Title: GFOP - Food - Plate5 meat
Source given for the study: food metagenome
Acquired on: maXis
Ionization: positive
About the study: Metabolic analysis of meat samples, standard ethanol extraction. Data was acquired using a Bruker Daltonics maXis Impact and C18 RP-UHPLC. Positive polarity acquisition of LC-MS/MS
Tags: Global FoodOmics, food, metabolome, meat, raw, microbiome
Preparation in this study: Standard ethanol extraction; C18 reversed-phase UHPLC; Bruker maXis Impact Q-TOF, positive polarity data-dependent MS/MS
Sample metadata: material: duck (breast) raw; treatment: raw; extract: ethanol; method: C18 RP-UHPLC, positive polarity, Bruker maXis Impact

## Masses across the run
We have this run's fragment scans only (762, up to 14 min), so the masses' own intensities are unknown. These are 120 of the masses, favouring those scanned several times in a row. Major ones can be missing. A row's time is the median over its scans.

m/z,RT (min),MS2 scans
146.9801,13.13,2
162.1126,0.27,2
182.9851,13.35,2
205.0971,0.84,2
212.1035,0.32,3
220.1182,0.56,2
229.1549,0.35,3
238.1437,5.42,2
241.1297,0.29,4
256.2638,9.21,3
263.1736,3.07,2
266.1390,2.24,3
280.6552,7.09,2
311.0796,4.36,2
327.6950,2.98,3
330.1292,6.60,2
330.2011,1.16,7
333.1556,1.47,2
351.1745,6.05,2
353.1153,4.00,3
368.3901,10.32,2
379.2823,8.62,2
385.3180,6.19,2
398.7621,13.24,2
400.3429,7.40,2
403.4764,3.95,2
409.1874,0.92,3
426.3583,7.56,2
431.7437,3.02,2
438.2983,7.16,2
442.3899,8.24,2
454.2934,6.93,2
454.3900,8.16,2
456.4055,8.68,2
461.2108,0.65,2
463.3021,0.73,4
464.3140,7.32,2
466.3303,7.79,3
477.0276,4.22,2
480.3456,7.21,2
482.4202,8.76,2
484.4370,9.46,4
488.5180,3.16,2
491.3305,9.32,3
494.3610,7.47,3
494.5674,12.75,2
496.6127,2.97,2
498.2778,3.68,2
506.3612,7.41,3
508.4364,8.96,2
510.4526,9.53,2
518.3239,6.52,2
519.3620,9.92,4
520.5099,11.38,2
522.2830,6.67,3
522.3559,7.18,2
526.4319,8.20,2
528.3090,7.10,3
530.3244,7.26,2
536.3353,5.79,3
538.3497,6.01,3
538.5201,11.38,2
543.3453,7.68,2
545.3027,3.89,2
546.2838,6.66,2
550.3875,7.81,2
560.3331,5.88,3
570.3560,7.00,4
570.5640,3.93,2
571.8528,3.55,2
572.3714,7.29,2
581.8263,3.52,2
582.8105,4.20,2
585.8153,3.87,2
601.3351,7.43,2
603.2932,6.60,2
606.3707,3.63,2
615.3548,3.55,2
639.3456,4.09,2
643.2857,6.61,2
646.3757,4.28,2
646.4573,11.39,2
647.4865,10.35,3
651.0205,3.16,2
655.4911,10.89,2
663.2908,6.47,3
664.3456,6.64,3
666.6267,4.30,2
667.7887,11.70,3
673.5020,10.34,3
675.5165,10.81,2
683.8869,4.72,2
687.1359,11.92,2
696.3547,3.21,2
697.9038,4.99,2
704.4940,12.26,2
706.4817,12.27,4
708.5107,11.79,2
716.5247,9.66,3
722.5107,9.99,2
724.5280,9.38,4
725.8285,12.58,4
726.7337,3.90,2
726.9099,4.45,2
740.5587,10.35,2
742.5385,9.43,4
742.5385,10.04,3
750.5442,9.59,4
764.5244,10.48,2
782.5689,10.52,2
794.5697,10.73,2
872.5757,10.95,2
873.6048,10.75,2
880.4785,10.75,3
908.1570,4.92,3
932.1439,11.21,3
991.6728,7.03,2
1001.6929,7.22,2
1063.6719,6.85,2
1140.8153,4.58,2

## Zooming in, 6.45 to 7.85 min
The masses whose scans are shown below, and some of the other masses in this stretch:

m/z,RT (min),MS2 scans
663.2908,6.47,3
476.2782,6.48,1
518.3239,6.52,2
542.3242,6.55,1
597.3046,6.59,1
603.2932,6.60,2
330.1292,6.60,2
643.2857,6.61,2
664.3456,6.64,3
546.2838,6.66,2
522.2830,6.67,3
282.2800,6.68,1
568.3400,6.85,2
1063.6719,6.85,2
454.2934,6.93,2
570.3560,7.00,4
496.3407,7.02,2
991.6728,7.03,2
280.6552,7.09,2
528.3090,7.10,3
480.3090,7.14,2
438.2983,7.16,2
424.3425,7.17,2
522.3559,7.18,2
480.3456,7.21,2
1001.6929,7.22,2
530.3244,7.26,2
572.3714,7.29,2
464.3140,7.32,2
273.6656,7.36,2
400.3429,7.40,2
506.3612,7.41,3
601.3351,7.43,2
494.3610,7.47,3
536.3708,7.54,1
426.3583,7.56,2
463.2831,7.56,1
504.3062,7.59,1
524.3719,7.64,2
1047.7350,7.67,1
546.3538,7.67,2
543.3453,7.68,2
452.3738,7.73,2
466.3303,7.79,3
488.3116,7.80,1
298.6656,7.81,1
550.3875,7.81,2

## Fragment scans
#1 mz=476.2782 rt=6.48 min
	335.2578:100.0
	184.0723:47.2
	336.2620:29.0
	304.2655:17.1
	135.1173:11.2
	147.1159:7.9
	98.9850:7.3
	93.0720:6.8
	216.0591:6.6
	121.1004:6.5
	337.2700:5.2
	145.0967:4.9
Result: Precursor loses C2H8NO4P to 335.2578. Low-mass fragments fit 135.1173 C10H15+. No formula scored well. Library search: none.

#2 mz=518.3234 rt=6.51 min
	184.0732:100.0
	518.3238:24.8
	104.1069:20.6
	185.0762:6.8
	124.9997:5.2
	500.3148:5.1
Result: Level 3: LPC 18:3 | C26H48NO7P | [M+H]+.

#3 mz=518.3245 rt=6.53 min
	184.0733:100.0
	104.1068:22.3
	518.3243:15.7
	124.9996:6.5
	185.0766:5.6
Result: lysophosphatidylcholine; LPC 18:3; C26H48NO7P; [M+H]+.

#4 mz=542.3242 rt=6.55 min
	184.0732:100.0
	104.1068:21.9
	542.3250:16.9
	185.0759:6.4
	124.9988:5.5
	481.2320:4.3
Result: Level 3: LPC 20:5 | C28H48NO7P | [M+H]+. Double-bond position and branching are not determined.

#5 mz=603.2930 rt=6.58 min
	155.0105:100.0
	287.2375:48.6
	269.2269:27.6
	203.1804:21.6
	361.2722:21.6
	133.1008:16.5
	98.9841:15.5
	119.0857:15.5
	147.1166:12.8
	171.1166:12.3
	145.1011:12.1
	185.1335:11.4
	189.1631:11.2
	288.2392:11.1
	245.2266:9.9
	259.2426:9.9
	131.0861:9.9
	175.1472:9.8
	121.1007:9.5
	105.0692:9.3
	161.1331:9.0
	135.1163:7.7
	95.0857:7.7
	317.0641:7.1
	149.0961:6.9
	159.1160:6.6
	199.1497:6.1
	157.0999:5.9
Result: Best ion formula, uncertain: C29H48O11P+. Estimated probability 0.73.

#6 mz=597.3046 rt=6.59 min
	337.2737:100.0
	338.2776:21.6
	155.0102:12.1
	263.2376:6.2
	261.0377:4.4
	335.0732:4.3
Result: Tentatively the lipid LPI 18:2 (C27H49O12P, [M+H]+). Estimated probability 0.67.

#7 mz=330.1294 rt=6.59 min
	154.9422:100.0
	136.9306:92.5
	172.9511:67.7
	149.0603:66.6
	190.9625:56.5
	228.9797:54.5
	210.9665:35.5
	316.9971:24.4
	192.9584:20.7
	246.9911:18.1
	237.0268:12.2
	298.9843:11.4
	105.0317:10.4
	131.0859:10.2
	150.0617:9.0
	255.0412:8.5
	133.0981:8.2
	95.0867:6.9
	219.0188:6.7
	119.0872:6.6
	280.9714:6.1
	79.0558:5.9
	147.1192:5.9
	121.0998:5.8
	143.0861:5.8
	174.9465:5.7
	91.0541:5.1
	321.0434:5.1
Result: Low-mass fragments fit 143.0861 C11H11+, 131.0859 C10H11+, 91.0541 C7H7+. No formula scored well. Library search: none.

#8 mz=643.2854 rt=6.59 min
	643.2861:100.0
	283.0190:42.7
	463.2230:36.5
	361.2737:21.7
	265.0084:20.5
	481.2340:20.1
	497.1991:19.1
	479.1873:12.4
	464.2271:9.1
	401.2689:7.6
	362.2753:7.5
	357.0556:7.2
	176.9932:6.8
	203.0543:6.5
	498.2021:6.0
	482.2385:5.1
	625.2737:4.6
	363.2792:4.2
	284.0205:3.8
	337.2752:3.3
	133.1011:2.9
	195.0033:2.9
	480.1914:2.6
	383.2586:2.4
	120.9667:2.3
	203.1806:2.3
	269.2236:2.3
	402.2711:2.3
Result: Precursor loses H2O to 625.2737, C6H12O6 to 463.2230. Tentatively the lipid LPI 20:4 (C29H49O12P, [M+Na]+). Estimated probability 0.56.

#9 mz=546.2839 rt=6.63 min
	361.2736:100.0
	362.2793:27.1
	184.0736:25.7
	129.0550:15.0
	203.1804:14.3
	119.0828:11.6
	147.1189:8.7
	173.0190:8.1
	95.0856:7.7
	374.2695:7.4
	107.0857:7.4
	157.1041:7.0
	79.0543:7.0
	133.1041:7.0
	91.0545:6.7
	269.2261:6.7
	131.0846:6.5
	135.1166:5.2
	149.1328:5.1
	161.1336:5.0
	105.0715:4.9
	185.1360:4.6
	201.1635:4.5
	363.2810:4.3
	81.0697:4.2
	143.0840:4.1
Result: Lipid LPS 20:4 (C26H44NO9P, [M+H]+); chains and positions are not fixed. Estimated probability 0.90.

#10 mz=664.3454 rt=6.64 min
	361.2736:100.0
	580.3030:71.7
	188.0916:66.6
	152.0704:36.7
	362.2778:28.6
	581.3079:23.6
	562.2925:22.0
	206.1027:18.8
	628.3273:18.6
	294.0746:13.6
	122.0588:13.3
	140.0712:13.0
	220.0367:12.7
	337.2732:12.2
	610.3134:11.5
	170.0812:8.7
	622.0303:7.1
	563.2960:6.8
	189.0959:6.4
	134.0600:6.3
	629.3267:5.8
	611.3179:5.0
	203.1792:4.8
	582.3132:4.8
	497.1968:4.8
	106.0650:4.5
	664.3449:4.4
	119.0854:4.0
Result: Precursor loses 3 H2O to 610.3134. Ion C31H55NO12P+, likely [M+H]+ of C31H54NO12P; structure open. Estimated probability 0.81.
Chance of each structure for C31H54NO12P [M+H]+: CCCCCC=CCC=CCC=CCC=CCCCC(=O)OC(CO)COP(=O)(O)OCCNCC1(O)OCC(O)C(O)C1O (in silico) (0.13); CCCCCC=CCC=CCC=CCC=CCCCC(=O)OCC(O)COP(=O)(O)OCCNCC1(O)OCC(O)C(O)C1O (in silico) (0.06); something else (0.81)

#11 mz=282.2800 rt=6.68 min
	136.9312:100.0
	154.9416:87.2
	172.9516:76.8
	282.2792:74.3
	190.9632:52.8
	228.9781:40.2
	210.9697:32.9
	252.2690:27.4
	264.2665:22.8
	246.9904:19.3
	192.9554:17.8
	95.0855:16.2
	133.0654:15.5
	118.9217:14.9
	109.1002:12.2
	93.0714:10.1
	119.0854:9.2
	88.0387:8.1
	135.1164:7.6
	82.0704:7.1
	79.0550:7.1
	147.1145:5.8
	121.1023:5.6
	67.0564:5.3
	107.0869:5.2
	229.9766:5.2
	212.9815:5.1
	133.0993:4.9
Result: Precursor loses CH2O to 252.2690. Best ion formula, uncertain: C18H36NO+. Possibly formed in the source. Much of the strong signal is not assigned to this ion.

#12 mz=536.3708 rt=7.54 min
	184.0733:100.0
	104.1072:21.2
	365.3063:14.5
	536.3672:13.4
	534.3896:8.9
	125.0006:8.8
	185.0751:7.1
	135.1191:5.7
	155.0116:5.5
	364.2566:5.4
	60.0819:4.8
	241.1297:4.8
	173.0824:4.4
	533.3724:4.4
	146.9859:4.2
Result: Tentatively the lipid LPC 19:1 (C27H54NO7P, [M+H]+). Estimated probability 0.52.

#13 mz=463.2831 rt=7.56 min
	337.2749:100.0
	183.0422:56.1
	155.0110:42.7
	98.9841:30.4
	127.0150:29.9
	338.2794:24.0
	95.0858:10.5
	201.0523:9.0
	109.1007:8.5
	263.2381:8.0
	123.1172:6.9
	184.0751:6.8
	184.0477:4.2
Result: [M+H]+ of C23H43O7P; a weak lead is CCCCCC=CCC=CCCCCCCCC(=O)OCC(O)COP(=O)(O)OCC or something close to it. Estimated probability 0.52. Class: Glycerophospholipids.
Chance of each structure for C23H43O7P [M+H]+: CCCCCC=CCC=CCCCCCCCC(=O)OCC(O)COP(=O)(O)OCC (0.41); CCCCCC=CCC=CCCCCCCCC(=O)OC(CO)COP(=O)(O)OCC (in silico) (0.05); something else (0.54)

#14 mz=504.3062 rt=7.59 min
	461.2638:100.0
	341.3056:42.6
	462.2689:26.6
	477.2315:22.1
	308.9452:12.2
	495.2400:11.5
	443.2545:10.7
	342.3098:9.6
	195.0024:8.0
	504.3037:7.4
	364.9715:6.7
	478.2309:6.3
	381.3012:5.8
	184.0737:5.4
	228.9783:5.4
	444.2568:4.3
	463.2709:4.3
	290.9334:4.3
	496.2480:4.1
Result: Tentatively the lipid LPE 18:0 (C23H48NO7P, [M+Na]+). This scan alone may not settle the call. Estimated probability 0.59.

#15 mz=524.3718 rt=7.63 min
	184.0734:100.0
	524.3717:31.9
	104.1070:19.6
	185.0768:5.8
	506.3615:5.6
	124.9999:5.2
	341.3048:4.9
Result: Lipid: LPC 18:0 (C26H54NO7P, [M+H]+). Branching and the place of the chain on the backbone are not determined.

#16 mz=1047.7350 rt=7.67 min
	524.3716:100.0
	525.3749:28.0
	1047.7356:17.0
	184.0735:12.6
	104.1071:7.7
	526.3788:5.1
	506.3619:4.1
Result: Elutes with scan 15, and the two masses fit one molecule, C26H54NO7P, as [M+H]+ there and [2M+H]+ here. So this ion is probably C52H109N2O14P2+.

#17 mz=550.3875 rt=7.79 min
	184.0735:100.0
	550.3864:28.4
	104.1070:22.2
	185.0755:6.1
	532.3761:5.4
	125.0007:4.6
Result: Lipid: LPC 20:1 (C28H56NO7P, [M+H]+).

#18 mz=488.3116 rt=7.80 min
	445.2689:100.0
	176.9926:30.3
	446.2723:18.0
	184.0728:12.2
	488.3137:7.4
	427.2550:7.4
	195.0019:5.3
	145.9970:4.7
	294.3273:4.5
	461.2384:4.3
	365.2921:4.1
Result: Likely the lipid LPE O-18:1 (C23H48NO6P, [M+Na]+). Estimated probability 0.71.

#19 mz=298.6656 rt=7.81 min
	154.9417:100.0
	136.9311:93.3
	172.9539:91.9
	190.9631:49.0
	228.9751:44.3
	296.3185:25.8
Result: Likely inorganic or metal-containing ion. Estimated probability 0.65.

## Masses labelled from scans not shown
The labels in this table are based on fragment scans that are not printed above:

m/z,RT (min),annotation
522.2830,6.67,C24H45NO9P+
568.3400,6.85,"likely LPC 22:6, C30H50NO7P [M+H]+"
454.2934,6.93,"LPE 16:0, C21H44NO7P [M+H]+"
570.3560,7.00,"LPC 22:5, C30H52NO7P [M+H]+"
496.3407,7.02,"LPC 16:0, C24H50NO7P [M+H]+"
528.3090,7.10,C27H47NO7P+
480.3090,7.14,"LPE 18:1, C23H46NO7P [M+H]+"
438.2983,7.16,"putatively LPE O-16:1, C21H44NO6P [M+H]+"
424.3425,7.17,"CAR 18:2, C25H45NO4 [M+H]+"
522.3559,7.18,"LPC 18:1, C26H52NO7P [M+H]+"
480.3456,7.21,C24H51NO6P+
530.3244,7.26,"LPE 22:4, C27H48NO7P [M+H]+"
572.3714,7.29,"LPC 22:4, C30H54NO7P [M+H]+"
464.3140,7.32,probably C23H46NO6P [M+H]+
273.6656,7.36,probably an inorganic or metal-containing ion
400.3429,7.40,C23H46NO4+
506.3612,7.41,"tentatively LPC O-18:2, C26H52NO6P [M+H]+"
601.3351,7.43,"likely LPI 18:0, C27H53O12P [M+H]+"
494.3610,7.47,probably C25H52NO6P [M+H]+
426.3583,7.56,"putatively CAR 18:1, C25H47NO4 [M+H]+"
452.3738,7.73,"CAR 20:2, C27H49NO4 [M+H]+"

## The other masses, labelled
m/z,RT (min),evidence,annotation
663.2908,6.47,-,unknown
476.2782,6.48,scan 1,unknown
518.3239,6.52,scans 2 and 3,"LPC 18:3, C26H48NO7P [M+H]+"
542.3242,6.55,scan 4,"LPC 20:5, C28H48NO7P [M+H]+"
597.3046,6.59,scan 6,"tentatively LPI 18:2, C27H49O12P [M+H]+"
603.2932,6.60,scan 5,tentatively C29H48O11P+
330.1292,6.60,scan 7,unknown
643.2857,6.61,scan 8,"tentatively LPI 20:4, C29H49O12P [M+Na]+"
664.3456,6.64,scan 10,probably C31H54NO12P [M+H]+
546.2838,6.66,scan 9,"LPS 20:4, C26H44NO9P [M+H]+"
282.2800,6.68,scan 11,tentatively C18H36NO+ (the spectrum may be mixed)
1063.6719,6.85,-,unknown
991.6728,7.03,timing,probably [2M+H]+ of the molecule that gives 496.3407 (LPC 16:0)
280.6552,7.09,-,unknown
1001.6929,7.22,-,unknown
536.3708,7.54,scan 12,"tentatively LPC 19:1, C27H54NO7P [M+H]+"
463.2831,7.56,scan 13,"tentatively CCCCCC=CCC=CCCCCCCCC(=O)OCC(O)COP(=O)(O)OCC or an isomer, C23H43O7P [M+H]+"
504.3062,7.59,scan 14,"tentatively LPE 18:0, C23H48NO7P [M+Na]+"
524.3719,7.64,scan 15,"LPC 18:0, C26H54NO7P [M+H]+"
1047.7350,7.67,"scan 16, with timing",probably [2M+H]+ of the molecule that gives 524.3719 (LPC 18:0)
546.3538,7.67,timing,probably [M+Na]+ of the molecule that gives 524.3719 (LPC 18:0)
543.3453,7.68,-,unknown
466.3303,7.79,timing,probably [M+H]+ of the molecule that gives 488.3116 (likely LPE O-18:1)
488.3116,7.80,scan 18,"likely LPE O-18:1, C23H48NO6P [M+Na]+"
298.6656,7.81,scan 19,probably an inorganic or metal-containing ion
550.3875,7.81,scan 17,"LPC 20:1, C28H56NO7P [M+H]+"

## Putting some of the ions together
- At 7.02 min, 2 masses probably come from one molecule, LPC 16:0 (C24H50NO7P): 496.3407 [M+H]+ and 991.6728 [2M+H]+.
- At 7.64 min, 3 masses probably come from one molecule, LPC 18:0 (C26H54NO7P): 524.3719 [M+H]+, 546.3538 [M+Na]+ and 1047.7350 [2M+H]+.
- At 7.80 min, 2 masses probably come from one molecule, likely LPE O-18:1 (C23H48NO6P): 488.3116 [M+Na]+ and 466.3303 [M+H]+.